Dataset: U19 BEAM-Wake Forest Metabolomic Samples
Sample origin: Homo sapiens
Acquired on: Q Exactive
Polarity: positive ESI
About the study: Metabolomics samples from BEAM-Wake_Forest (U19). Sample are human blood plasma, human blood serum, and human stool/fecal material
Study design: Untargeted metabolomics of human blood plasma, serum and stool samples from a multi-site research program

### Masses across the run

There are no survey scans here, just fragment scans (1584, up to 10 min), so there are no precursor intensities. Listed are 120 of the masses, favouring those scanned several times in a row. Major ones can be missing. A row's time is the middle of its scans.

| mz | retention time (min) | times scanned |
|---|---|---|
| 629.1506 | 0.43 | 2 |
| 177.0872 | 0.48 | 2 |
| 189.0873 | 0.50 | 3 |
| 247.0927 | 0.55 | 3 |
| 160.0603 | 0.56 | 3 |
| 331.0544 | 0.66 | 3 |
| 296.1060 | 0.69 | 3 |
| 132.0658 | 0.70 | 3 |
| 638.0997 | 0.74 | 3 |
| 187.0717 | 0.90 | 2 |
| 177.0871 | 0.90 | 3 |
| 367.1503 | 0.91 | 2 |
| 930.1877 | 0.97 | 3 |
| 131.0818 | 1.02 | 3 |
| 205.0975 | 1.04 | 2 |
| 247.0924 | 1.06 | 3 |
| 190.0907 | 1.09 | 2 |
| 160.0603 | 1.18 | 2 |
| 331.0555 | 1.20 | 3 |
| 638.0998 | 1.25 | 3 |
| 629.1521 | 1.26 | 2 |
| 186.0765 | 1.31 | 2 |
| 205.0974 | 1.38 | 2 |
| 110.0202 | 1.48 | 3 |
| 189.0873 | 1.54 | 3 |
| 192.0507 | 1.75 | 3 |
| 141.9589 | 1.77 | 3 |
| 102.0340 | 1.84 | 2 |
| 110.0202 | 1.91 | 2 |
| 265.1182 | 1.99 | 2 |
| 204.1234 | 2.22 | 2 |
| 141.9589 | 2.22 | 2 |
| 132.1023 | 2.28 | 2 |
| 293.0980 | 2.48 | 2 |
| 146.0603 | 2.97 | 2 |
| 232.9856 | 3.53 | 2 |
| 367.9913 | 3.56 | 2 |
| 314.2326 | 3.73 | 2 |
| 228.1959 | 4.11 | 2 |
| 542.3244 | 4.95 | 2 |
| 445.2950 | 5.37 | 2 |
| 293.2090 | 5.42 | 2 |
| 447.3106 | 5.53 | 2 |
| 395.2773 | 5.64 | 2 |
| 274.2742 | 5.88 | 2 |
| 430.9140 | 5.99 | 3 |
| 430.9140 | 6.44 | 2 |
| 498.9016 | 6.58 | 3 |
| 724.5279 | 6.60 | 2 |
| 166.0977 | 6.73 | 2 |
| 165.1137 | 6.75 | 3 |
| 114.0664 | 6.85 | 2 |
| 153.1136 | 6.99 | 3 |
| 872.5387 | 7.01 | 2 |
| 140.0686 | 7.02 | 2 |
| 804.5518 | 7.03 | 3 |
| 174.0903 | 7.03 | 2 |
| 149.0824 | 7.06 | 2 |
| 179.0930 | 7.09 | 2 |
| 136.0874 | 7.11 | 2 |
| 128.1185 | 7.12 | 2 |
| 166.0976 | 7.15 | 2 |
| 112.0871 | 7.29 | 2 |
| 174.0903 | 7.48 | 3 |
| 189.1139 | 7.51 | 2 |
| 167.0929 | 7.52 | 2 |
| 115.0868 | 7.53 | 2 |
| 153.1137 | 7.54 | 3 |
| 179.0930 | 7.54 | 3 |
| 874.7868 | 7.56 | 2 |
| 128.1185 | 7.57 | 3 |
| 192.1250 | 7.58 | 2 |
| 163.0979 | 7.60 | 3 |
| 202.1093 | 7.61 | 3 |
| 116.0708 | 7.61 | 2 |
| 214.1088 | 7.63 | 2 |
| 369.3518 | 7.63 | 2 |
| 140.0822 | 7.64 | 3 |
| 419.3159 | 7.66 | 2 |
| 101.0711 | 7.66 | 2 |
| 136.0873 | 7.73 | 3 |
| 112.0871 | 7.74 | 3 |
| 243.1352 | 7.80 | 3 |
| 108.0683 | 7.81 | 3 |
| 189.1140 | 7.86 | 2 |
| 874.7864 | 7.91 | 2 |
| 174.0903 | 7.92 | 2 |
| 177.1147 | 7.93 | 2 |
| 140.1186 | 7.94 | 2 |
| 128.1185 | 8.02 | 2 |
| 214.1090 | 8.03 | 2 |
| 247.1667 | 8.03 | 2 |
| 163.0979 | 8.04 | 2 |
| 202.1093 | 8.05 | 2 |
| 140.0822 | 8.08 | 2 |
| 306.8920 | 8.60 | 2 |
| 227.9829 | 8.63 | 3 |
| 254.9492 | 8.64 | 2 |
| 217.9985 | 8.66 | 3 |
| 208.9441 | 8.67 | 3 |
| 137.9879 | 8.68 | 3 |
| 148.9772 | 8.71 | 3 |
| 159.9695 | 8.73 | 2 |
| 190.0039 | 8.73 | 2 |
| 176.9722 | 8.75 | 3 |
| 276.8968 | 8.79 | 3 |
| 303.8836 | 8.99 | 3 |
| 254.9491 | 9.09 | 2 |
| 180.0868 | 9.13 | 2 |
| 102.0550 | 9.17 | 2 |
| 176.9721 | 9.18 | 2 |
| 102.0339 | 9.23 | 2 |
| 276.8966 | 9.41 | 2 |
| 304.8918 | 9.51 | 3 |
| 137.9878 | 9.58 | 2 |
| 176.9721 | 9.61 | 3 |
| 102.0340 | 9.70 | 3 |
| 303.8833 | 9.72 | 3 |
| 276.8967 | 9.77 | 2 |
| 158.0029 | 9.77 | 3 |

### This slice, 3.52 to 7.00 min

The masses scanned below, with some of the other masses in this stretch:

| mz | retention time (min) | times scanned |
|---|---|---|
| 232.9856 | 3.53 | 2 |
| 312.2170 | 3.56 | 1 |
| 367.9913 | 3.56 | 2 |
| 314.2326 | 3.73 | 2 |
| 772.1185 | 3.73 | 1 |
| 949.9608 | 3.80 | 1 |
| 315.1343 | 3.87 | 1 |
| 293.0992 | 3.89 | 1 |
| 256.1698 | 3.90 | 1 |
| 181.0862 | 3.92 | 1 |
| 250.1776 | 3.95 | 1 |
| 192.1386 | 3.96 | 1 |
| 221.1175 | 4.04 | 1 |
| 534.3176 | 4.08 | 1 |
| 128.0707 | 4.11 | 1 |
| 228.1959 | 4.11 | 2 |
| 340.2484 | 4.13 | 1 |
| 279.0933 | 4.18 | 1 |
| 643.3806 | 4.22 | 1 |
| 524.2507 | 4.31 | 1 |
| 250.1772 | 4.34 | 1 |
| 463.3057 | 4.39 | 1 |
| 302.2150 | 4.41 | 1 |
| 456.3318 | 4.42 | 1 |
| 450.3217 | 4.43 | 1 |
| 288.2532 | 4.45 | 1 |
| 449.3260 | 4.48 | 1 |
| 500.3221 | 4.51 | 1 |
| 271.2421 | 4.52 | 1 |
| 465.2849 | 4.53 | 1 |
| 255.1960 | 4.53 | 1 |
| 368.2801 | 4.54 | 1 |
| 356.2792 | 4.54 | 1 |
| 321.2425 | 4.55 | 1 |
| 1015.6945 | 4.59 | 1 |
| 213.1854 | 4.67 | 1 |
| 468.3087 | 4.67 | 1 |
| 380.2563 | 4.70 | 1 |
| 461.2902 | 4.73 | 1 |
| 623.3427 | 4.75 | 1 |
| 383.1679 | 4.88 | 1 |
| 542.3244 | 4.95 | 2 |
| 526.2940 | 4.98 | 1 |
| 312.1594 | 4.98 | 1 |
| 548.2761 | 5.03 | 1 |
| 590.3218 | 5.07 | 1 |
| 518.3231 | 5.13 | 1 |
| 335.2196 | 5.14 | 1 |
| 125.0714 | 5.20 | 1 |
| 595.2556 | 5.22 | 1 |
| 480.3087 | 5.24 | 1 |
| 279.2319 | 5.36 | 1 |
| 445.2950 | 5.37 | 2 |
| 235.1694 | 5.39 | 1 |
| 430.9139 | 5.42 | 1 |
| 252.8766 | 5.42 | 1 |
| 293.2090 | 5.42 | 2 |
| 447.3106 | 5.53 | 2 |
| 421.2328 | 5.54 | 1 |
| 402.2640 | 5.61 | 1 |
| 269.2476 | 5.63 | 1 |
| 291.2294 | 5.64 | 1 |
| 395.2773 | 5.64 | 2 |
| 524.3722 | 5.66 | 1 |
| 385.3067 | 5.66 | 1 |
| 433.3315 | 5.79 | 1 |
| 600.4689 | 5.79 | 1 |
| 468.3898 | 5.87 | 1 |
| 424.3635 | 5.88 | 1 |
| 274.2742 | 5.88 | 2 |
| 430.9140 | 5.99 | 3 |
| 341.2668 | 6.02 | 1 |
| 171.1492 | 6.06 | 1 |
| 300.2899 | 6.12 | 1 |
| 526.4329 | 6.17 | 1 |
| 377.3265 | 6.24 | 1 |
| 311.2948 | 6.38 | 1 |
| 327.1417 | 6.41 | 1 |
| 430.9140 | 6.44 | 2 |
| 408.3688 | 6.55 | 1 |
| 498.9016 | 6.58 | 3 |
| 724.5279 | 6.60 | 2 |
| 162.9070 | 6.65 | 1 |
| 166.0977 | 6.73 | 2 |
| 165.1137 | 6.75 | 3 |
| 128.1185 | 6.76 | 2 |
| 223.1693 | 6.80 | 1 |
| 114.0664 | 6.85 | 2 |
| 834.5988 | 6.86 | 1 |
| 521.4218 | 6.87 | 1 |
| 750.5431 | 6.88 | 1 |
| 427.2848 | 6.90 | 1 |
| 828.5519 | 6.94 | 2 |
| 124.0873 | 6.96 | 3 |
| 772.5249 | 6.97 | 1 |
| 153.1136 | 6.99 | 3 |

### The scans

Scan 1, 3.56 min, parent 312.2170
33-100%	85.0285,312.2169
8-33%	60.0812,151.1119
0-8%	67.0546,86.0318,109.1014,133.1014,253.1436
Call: Lipid: CAR 10:2 (C17H29NO4, [M+H]+). The chain is known only by its carbons and double bonds.
Assigned peaks: m/z 312.2169 C17H30NO4+ precursor; m/z 253.1436 C14H21O4+ loss of C3H9N; m/z 151.1119 C10H15O+; m/z 133.1014 C10H13+; m/z 109.1014 C8H13+; m/z 85.0285 C4H5O2+; m/z 67.0546 C5H7+; m/z 60.0812 C3H10N+

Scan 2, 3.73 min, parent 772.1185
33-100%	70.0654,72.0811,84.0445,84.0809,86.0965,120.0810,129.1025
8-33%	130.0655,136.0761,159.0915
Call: Small ions: 159.0915 C10H11N2+, 136.0761 C8H10NO+, 130.0655 C9H8N+, 129.1025 C6H13N2O+, 120.0810 C8H10N+, 86.0965 C5H12N+, 84.0809 C5H10N+, 84.0445 C4H6NO+, 72.0811 C4H10N+, 70.0654 C4H8N+. Commonly read as 159.0915 (tryptophan immonium), 136.0761 (tyrosine immonium), 130.0655 (indole methylene), though other structures fit.

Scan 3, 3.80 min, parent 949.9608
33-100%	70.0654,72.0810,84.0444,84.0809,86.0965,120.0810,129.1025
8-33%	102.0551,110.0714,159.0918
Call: Small ions: 159.0918 C10H11N2+, 129.1025 C6H13N2O+, 120.0810 C8H10N+, 110.0714 C5H8N3+, 102.0551 C4H8NO2+, 86.0965 C5H12N+, 84.0809 C5H10N+, 84.0444 C4H6NO+, 72.0810 C4H10N+, 70.0654 C4H8N+. Commonly read as 159.0918 (tryptophan immonium), 120.0810 (phenylalanine immonium), 110.0714 (histidine immonium), though other structures fit.

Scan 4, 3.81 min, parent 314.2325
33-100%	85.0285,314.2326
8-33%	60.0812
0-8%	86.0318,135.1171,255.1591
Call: C17H32NO4, seen as [M]+: CAR 10:1. (acylcarnitine).
Assigned peaks: m/z 314.2326 C17H32NO4+ precursor; m/z 255.1591 C14H23O4+ loss of C3H9N; m/z 135.1171 C10H15+; m/z 85.0285 C4H5O2+; m/z 60.0812 C3H10N+

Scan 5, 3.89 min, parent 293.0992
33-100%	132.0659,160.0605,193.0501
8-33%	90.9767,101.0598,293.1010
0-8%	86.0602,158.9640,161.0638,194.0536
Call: C10H17N2O8+; most likely C10H16N2O8 as [M+H]+. No structure assigned. Confidence 0.73.
Assigned peaks: m/z 293.1010 C10H17N2O8+ precursor; m/z 160.0605 C6H10NO4+; m/z 132.0659 C5H10NO3+; m/z 101.0598 C5H9O2+; m/z 86.0602 C4H8NO+

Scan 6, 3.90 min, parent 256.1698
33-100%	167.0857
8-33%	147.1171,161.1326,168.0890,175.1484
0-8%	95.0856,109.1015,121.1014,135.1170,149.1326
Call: The ion is C17H22NO+. Confidence 0.99. Likely class: Benzene and substituted derivatives.
Assigned peaks: m/z 175.1484 C13H19+ loss of C4H3NO; m/z 167.0857 C13H11+ loss of C4H11NO; m/z 161.1326 C12H17+ loss of C5H5NO; m/z 149.1326 C11H17+; m/z 147.1171 C11H15+; m/z 135.1170 C10H15+; m/z 121.1014 C9H13+; m/z 109.1015 C8H13+; m/z 95.0856 C7H11+

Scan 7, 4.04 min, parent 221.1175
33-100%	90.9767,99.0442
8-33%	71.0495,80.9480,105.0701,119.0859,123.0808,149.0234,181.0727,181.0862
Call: C13H17O3+; most likely C13H16O3 as [M+H]+. No structure assigned. Confidence 0.95. Likely class: Phenol esters.
Ranked candidates for C13H16O3 [M+H]+: CCc1ccccc1OC(=O)CCC(C)=O (in silico): 16%; not listed: 84%
Assigned peaks: m/z 181.0862 C10H13O3+ loss of C3H4; m/z 149.0234 C8H5O3+ loss of C5H12; m/z 123.0808 C8H11O+ loss of C5H6O2; m/z 119.0859 C9H11+; m/z 105.0701 C8H9+; m/z 99.0442 C5H7O2+; m/z 71.0495 C4H7O+

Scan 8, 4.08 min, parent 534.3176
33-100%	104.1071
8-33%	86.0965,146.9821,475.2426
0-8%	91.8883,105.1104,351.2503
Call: A weak lead: LPC 16:0;O, C24H50NO8P, [M+Na]+. Confidence 0.95.
Assigned peaks: m/z 475.2426 C21H41NaO8P+ loss of C3H9N; m/z 351.2503 C19H36NaO4+; m/z 146.9821 C2H5NaO4P+; m/z 104.1071 C5H14NO+; m/z 86.0965 C5H12N+

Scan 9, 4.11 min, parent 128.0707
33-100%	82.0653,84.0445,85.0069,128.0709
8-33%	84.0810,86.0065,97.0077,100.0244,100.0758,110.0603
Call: The ion is C6H10NO2+. Confidence 1.00.
Assigned peaks: m/z 128.0709 C6H10NO2+ precursor; m/z 110.0603 C6H8NO+ loss of H2O; m/z 100.0758 C5H10NO+ loss of CO; m/z 84.0810 C5H10N+ loss of CO2; m/z 84.0445 C4H6NO+ loss of C2H4O; m/z 82.0653 C5H8N+ loss of CH2O2

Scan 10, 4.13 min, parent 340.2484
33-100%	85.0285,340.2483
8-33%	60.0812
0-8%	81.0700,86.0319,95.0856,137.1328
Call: Fragments are those of a acylcarnitine. Mass fits CAR 12:2, C19H33NO4, as [M+H]+.
Assigned peaks: m/z 340.2483 C19H34NO4+ precursor; m/z 137.1328 C10H17+; m/z 95.0856 C7H11+; m/z 85.0285 C4H5O2+; m/z 81.0700 C6H9+; m/z 60.0812 C3H10N+

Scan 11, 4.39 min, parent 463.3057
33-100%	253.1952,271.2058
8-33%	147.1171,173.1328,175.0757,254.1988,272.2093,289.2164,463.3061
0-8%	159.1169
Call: C27H43O6+; most likely C27H42O6 as [M+H]+. No structure assigned. Confidence 0.96.
Assigned peaks: m/z 463.3061 C27H43O6+ precursor; m/z 289.2164 C19H29O2+; m/z 271.2058 C19H27O+; m/z 253.1952 C19H25+; m/z 175.0757 C11H11O2+; m/z 173.1328 C13H17+; m/z 159.1169 C12H15+; m/z 147.1171 C11H15+

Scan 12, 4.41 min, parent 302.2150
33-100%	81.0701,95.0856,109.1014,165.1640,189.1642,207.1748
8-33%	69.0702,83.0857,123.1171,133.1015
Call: Best ion formula, uncertain: C16H32NO2S+. Confidence 0.81.
Assigned peaks: m/z 207.1748 C14H23O+; m/z 189.1642 C14H21+; m/z 165.1640 C12H21+; m/z 133.1015 C10H13+; m/z 123.1171 C9H15+; m/z 109.1014 C8H13+; m/z 95.0856 C7H11+; m/z 83.0857 C6H11+; m/z 81.0701 C6H9+; m/z 69.0702 C5H9+

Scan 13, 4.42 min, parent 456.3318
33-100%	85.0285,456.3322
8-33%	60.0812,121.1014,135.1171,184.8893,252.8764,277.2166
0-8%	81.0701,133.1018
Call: CAR 18:2;O2, C25H45NO6, [M+H]+; acylcarnitine by its class-specific fragments.
Assigned peaks: m/z 456.3322 C25H46NO6+ precursor; m/z 277.2166 C18H29O2+; m/z 135.1171 C10H15+; m/z 133.1018 C10H13+; m/z 121.1014 C9H13+; m/z 85.0285 C4H5O2+; m/z 81.0701 C6H9+; m/z 60.0812 C3H10N+

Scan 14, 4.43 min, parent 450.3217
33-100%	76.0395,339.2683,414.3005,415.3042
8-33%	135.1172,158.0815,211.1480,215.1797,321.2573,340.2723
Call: Glycoursodeoxycholic acid, CC(CCC(=O)NCC(=O)O)C1CCC2C3C(O)CC4CC(O)CCC4(C)C3CCC12C or a close isomer (C26H43NO5, [M+H]+). A better scan would help confirm this. Confidence 0.93.
Ranked candidates for C26H43NO5 [M+H]+: Glycoursodeoxycholic acid, CC(CCC(=O)NCC(=O)O)C1CCC2C3C(O)CC4CC(O)CCC4(C)C3CCC12C: 36%; glycodeoxycholic acid, CC(CCC(=O)NCC(=O)O)C1CCC2C3CCC4CC(O)CCC4(C)C3CC(O)C12C: 6%; Glycohyodeoxycholic acid, CC(CCC(=O)NCC(=O)O)C1CCC2C3CC(O)C4CC(O)CCC4(C)C3CCC12C: 5%; not listed: 53%
Assigned peaks: m/z 414.3005 C26H40NO3+ loss of 2 H2O; m/z 339.2683 C24H35O+; m/z 321.2573 C24H33+; m/z 215.1797 C16H23+; m/z 211.1480 C16H19+; m/z 158.0815 C7H12NO3+; m/z 135.1172 C10H15+; m/z 76.0395 C2H6NO2+

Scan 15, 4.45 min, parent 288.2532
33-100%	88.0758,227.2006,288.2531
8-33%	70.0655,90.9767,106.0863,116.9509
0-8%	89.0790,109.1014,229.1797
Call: The ion is C16H34NO3+. Confidence 1.00.
Assigned peaks: m/z 288.2531 C16H34NO3+ precursor; m/z 229.1797 C13H25O3+ loss of C3H9N; m/z 227.2006 C14H27O2+ loss of C2H7NO; m/z 109.1014 C8H13+; m/z 106.0863 C4H12NO2+; m/z 88.0758 C4H10NO+; m/z 70.0655 C4H8N+

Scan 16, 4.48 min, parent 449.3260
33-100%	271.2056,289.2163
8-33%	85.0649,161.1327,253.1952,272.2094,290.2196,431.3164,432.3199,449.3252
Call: The ion is C27H45O5+. Confidence 1.00. Likely class: Steroids and steroid derivatives.
Assigned peaks: m/z 449.3252 C27H45O5+ precursor; m/z 431.3164 C27H43O4+ loss of H2O; m/z 289.2163 C19H29O2+; m/z 271.2056 C19H27O+; m/z 161.1327 C12H17+; m/z 85.0649 C5H9O+

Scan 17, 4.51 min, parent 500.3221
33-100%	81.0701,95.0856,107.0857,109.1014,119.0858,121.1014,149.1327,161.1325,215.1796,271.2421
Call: C26H46NO8+; most likely C26H42O8 as [M+NH4]+. No structure assigned. Confidence 0.96.
Assigned peaks: m/z 271.2421 C20H31+; m/z 215.1796 C16H23+; m/z 161.1325 C12H17+; m/z 149.1327 C11H17+; m/z 121.1014 C9H13+; m/z 119.0858 C9H11+; m/z 109.1014 C8H13+; m/z 107.0857 C8H11+; m/z 95.0856 C7H11+; m/z 81.0701 C6H9+

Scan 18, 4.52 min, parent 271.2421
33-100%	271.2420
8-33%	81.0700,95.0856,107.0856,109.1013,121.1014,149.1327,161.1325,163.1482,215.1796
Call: The ion is C20H31+. Confidence 1.00.
Assigned peaks: m/z 271.2420 C20H31+ precursor; m/z 215.1796 C16H23+ loss of C4H8; m/z 163.1482 C12H19+; m/z 161.1325 C12H17+; m/z 149.1327 C11H17+; m/z 121.1014 C9H13+; m/z 109.1013 C8H13+; m/z 107.0856 C8H11+; m/z 95.0856 C7H11+; m/z 81.0700 C6H9+

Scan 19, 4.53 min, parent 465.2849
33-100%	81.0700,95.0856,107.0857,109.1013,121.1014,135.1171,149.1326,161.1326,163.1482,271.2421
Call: Comes out with scan 17, and together they fit one molecule, C26H42O8, as [M+NH4]+ there and [M+H-H2O]+ here. The ion is then C26H41O7+.
Assigned peaks: m/z 271.2421 C20H31+; m/z 163.1482 C12H19+; m/z 161.1326 C12H17+; m/z 149.1326 C11H17+; m/z 135.1171 C10H15+; m/z 121.1014 C9H13+; m/z 109.1013 C8H13+; m/z 107.0857 C8H11+; m/z 95.0856 C7H11+; m/z 81.0700 C6H9+

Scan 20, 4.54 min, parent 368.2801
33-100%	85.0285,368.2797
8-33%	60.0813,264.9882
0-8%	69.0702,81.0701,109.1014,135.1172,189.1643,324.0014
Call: The ion is C21H38NO4+. Confidence 1.00. Likely class: Fatty Acyls.
Assigned peaks: m/z 368.2797 C21H38NO4+ precursor; m/z 189.1643 C14H21+; m/z 135.1172 C10H15+; m/z 109.1014 C8H13+; m/z 85.0285 C4H5O2+; m/z 81.0701 C6H9+; m/z 69.0702 C5H9+; m/z 60.0813 C3H10N+

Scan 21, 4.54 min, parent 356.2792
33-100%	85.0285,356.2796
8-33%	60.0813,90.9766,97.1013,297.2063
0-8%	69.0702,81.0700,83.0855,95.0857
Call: CAR 13:1, C20H37NO4, [M+H]+; acylcarnitine by its class-specific fragments.
Assigned peaks: m/z 356.2796 C20H38NO4+ precursor; m/z 297.2063 C17H29O4+ loss of C3H9N; m/z 97.1013 C7H13+; m/z 95.0857 C7H11+; m/z 85.0285 C4H5O2+; m/z 83.0855 C6H11+; m/z 81.0700 C6H9+; m/z 69.0702 C5H9+; m/z 60.0813 C3H10N+

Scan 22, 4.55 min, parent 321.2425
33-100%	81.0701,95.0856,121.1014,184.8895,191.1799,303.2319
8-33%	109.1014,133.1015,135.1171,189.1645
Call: C20H33O3+; most likely C20H32O3 as [M+H]+. No structure assigned. Confidence 0.83.
Assigned peaks: m/z 303.2319 C20H31O2+ loss of H2O; m/z 191.1799 C14H23+; m/z 189.1645 C14H21+; m/z 135.1171 C10H15+; m/z 133.1015 C10H13+; m/z 121.1014 C9H13+; m/z 109.1014 C8H13+; m/z 95.0856 C7H11+; m/z 81.0701 C6H9+

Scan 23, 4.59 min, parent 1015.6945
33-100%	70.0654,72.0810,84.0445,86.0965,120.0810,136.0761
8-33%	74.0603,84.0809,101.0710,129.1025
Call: Small ions: 136.0761 C8H10NO+, 129.1025 C6H13N2O+, 120.0810 C8H10N+, 101.0710 C4H9N2O+, 86.0965 C5H12N+, 84.0809 C5H10N+, 84.0445 C4H6NO+, 74.0603 C3H8NO+, 72.0810 C4H10N+, 70.0654 C4H8N+. Commonly read as 136.0761 (tyrosine immonium), 120.0810 (phenylalanine immonium), 86.0965 (leucine or isoleucine immonium), though other structures fit.

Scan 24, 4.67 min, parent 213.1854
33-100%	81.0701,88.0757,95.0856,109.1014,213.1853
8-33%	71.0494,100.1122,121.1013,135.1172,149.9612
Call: Small ions: 109.1014 C8H13+, 95.0856 C7H11+, 81.0701 C6H9+, 71.0494 C4H7O+.

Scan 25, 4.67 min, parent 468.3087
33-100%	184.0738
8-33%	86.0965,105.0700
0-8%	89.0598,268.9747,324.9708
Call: The ion is C22H47NO7P+. Confidence 0.99. Likely class: Glycerophospholipids.
Assigned peaks: m/z 184.0738 C5H15NO4P+; m/z 105.0700 C8H9+; m/z 89.0598 C4H9O2+; m/z 86.0965 C5H12N+

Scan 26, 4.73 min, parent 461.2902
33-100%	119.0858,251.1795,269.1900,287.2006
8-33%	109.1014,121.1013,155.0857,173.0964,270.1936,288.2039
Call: C27H41O6+; most likely C27H40O6 as [M+H]+. No structure assigned. Confidence 0.74.
Assigned peaks: m/z 287.2006 C19H27O2+; m/z 269.1900 C19H25O+; m/z 251.1795 C19H23+; m/z 173.0964 C12H13O+; m/z 155.0857 C12H11+; m/z 121.1013 C9H13+; m/z 119.0858 C9H11+; m/z 109.1014 C8H13+

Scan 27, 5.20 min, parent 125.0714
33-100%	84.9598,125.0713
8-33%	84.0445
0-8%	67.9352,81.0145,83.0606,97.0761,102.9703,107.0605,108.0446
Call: Best ion formula, uncertain: C6H9N2O+.

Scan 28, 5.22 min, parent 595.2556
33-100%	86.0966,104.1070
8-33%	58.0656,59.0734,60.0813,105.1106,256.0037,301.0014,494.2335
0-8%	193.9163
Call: Small ions: 104.1070 C5H14NO+, 86.0966 C5H12N+, 60.0813 C3H10N+, 58.0656 C3H8N+. Commonly read as 104.1070 (choline), 86.0966 (leucine or isoleucine immonium), though other structures fit.

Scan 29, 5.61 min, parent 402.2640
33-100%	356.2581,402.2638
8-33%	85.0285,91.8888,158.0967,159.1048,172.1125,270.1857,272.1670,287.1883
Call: C24H36NO4+; most likely C24H35NO4 as [M+H]+. No structure assigned. A better scan would help confirm this. Confidence 0.79.
Assigned peaks: m/z 402.2638 C24H36NO4+ precursor; m/z 356.2581 C23H34NO2+ loss of CH2O2; m/z 287.1883 C18H25NO2+•; m/z 270.1857 C18H24NO+; m/z 172.1125 C12H14N+; m/z 159.1048 C11H13N+•; m/z 158.0967 C11H12N+; m/z 85.0285 C4H5O2+

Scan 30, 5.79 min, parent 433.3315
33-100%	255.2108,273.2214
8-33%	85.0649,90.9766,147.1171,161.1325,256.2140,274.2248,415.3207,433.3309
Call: The ion is C27H45O4+. Confidence 1.00.
Assigned peaks: m/z 433.3309 C27H45O4+ precursor; m/z 415.3207 C27H43O3+ loss of H2O; m/z 273.2214 C19H29O+; m/z 255.2108 C19H27+; m/z 161.1325 C12H17+; m/z 147.1171 C11H15+; m/z 85.0649 C5H9O+

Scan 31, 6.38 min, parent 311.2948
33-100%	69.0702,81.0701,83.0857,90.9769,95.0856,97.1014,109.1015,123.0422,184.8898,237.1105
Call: The ion is C20H39O2+. Confidence 0.99.
Assigned peaks: m/z 109.1015 C8H13+; m/z 97.1014 C7H13+; m/z 95.0856 C7H11+; m/z 83.0857 C6H11+; m/z 81.0701 C6H9+; m/z 69.0702 C5H9+

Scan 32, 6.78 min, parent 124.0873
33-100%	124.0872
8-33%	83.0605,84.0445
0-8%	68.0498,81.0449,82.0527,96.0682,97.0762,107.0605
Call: The ion is C6H10N3+. Confidence 0.96.
Assigned peaks: m/z 124.0872 C6H10N3+ precursor; m/z 107.0605 C6H7N2+ loss of NH3; m/z 97.0762 C5H9N2+ loss of HCN; m/z 83.0605 C4H7N2+ loss of C2H3N; m/z 81.0449 C4H5N2+ loss of C2H5N; m/z 68.0498 C4H6N+ loss of C2H4N2

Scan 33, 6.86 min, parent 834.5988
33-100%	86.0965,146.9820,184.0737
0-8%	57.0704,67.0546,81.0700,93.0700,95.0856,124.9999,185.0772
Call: C46H86NNaO8P+; most likely C46H86NO8P as [M+Na]+. No structure assigned. Confidence 0.80.
Assigned peaks: m/z 146.9820 C2H5NaO4P+; m/z 95.0856 C7H11+; m/z 93.0700 C7H9+; m/z 86.0965 C5H12N+; m/z 81.0700 C6H9+; m/z 67.0546 C5H7+; m/z 57.0704 C4H9+

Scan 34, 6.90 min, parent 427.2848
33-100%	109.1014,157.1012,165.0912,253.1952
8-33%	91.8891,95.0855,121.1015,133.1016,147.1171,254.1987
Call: C27H39O4+; most likely C27H38O4 as [M+H]+. No structure assigned. Confidence 0.76. Likely class: Steroids and steroid derivatives.
Assigned peaks: m/z 253.1952 C19H25+; m/z 165.0912 C10H13O2+; m/z 157.1012 C12H13+; m/z 147.1171 C11H15+; m/z 133.1016 C10H13+; m/z 121.1015 C9H13+; m/z 109.1014 C8H13+; m/z 95.0855 C7H11+

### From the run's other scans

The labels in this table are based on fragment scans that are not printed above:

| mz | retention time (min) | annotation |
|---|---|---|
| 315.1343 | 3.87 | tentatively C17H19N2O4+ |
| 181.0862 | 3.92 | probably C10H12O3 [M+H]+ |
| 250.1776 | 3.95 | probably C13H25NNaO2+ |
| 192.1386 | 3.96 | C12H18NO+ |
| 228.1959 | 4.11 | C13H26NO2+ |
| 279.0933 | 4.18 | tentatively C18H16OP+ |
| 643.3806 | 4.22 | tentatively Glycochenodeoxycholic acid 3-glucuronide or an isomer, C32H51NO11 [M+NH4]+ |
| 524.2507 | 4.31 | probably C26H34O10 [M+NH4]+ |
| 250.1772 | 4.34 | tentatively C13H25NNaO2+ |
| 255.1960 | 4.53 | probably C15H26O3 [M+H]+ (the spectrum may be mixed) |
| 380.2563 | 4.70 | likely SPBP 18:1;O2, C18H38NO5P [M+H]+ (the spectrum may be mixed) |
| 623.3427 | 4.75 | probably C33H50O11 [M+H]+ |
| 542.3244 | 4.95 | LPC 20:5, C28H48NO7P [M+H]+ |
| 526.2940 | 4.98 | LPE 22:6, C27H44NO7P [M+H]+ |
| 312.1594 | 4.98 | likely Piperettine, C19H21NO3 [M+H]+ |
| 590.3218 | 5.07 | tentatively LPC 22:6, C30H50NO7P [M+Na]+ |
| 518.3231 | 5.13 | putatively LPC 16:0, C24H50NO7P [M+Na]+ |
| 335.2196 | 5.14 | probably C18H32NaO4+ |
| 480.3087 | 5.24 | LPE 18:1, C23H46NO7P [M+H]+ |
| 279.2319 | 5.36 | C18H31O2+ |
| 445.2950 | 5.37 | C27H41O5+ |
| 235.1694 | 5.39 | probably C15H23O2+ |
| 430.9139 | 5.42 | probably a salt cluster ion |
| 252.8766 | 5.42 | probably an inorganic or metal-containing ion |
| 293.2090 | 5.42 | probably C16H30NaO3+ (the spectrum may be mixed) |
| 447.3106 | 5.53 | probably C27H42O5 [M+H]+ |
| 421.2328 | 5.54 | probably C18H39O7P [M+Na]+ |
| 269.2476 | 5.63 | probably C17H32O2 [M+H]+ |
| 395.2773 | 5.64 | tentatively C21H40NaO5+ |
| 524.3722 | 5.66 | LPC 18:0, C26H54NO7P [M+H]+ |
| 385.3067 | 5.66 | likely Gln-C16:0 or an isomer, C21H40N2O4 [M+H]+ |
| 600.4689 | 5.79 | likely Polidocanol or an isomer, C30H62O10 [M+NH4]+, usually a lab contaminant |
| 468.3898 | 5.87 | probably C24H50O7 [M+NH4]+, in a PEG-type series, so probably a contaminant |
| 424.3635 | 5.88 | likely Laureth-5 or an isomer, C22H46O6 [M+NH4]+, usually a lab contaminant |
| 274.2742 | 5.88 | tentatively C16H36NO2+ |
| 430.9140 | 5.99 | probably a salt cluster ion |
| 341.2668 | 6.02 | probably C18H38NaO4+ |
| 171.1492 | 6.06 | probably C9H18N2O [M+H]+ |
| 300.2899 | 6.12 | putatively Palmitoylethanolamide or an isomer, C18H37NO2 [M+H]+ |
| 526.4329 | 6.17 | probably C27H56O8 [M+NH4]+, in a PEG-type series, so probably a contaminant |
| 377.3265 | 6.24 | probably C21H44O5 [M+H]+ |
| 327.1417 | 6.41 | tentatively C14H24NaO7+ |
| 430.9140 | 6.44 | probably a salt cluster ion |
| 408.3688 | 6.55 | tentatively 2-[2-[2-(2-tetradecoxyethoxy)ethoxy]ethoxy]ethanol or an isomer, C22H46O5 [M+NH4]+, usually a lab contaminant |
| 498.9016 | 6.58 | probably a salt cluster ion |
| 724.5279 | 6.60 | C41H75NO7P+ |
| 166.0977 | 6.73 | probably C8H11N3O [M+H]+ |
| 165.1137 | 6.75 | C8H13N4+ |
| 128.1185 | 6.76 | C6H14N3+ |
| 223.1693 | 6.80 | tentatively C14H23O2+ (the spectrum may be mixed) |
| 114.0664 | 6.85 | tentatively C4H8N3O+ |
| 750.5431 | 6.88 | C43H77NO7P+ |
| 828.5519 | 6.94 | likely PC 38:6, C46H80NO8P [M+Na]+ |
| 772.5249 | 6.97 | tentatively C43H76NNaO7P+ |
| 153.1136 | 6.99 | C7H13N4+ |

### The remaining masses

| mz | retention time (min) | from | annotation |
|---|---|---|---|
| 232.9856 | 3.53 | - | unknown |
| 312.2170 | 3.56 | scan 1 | CAR 10:2, C17H29NO4 [M+H]+ |
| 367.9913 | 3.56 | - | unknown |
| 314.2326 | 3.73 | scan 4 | putatively CAR 10:1, C17H32NO4 [M]+ |
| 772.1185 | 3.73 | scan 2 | unknown |
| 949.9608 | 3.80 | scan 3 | unknown |
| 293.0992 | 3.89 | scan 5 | probably C10H16N2O8 [M+H]+ |
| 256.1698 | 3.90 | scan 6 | C17H22NO+ |
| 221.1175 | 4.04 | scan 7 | probably C13H16O3 [M+H]+ |
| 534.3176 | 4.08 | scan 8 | tentatively LPC 16:0;O, C24H50NO8P [M+Na]+ |
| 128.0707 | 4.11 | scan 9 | C6H10NO2+ |
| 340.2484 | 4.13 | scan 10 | CAR 12:2, C19H33NO4 [M+H]+ |
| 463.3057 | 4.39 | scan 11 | probably C27H42O6 [M+H]+ |
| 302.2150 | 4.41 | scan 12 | tentatively C16H32NO2S+ |
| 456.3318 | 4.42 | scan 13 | CAR 18:2;O2, C25H45NO6 [M+H]+ |
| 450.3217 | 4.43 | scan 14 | likely Glycoursodeoxycholic acid or an isomer, C26H43NO5 [M+H]+ |
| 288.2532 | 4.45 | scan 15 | C16H34NO3+ |
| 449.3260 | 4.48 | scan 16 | C27H45O5+ |
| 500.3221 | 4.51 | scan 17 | probably C26H42O8 [M+NH4]+ |
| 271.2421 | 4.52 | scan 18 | C20H31+ |
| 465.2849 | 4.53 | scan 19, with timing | probably [M+H-H2O]+ of the molecule that gives 500.3221 (C26H42O8) |
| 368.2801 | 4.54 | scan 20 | C21H38NO4+ |
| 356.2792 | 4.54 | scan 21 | CAR 13:1, C20H37NO4 [M+H]+ |
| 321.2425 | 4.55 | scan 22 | probably C20H32O3 [M+H]+ |
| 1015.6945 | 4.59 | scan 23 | unknown |
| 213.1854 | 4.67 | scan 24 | unknown |
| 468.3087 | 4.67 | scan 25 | C22H47NO7P+ |
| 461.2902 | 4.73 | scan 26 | probably C27H40O6 [M+H]+ |
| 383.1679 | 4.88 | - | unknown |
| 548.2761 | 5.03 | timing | probably [M+Na]+ of the molecule that gives 526.2940 (LPE 22:6) |
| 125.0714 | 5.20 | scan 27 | tentatively C6H9N2O+ |
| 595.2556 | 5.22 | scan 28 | unknown |
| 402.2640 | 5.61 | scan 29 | probably C24H35NO4 [M+H]+ |
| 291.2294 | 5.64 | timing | probably [M+Na]+ of the molecule that gives 269.2476 (C17H32O2) |
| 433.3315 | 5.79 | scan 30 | C27H45O4+ |
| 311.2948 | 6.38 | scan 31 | C20H39O2+ |
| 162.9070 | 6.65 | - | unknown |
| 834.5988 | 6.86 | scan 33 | probably C46H86NO8P [M+Na]+ |
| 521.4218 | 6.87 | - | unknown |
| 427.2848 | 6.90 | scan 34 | probably C27H38O4 [M+H]+ |
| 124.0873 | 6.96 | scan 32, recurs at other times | C6H10N3+ (perhaps background, or a peak's tail) |

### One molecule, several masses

- At 4.51 min, 2 masses probably come from one molecule, C26H42O8: 500.3221 [M+NH4]+ and 465.2849 [M+H-H2O]+.
- At 4.98 min, 2 masses probably come from one molecule, LPE 22:6 (C27H44NO7P): 526.2940 [M+H]+ and 548.2761 [M+Na]+.
- At 5.63 min, 2 masses probably come from one molecule, C17H32O2: 269.2476 [M+H]+ and 291.2294 [M+Na]+.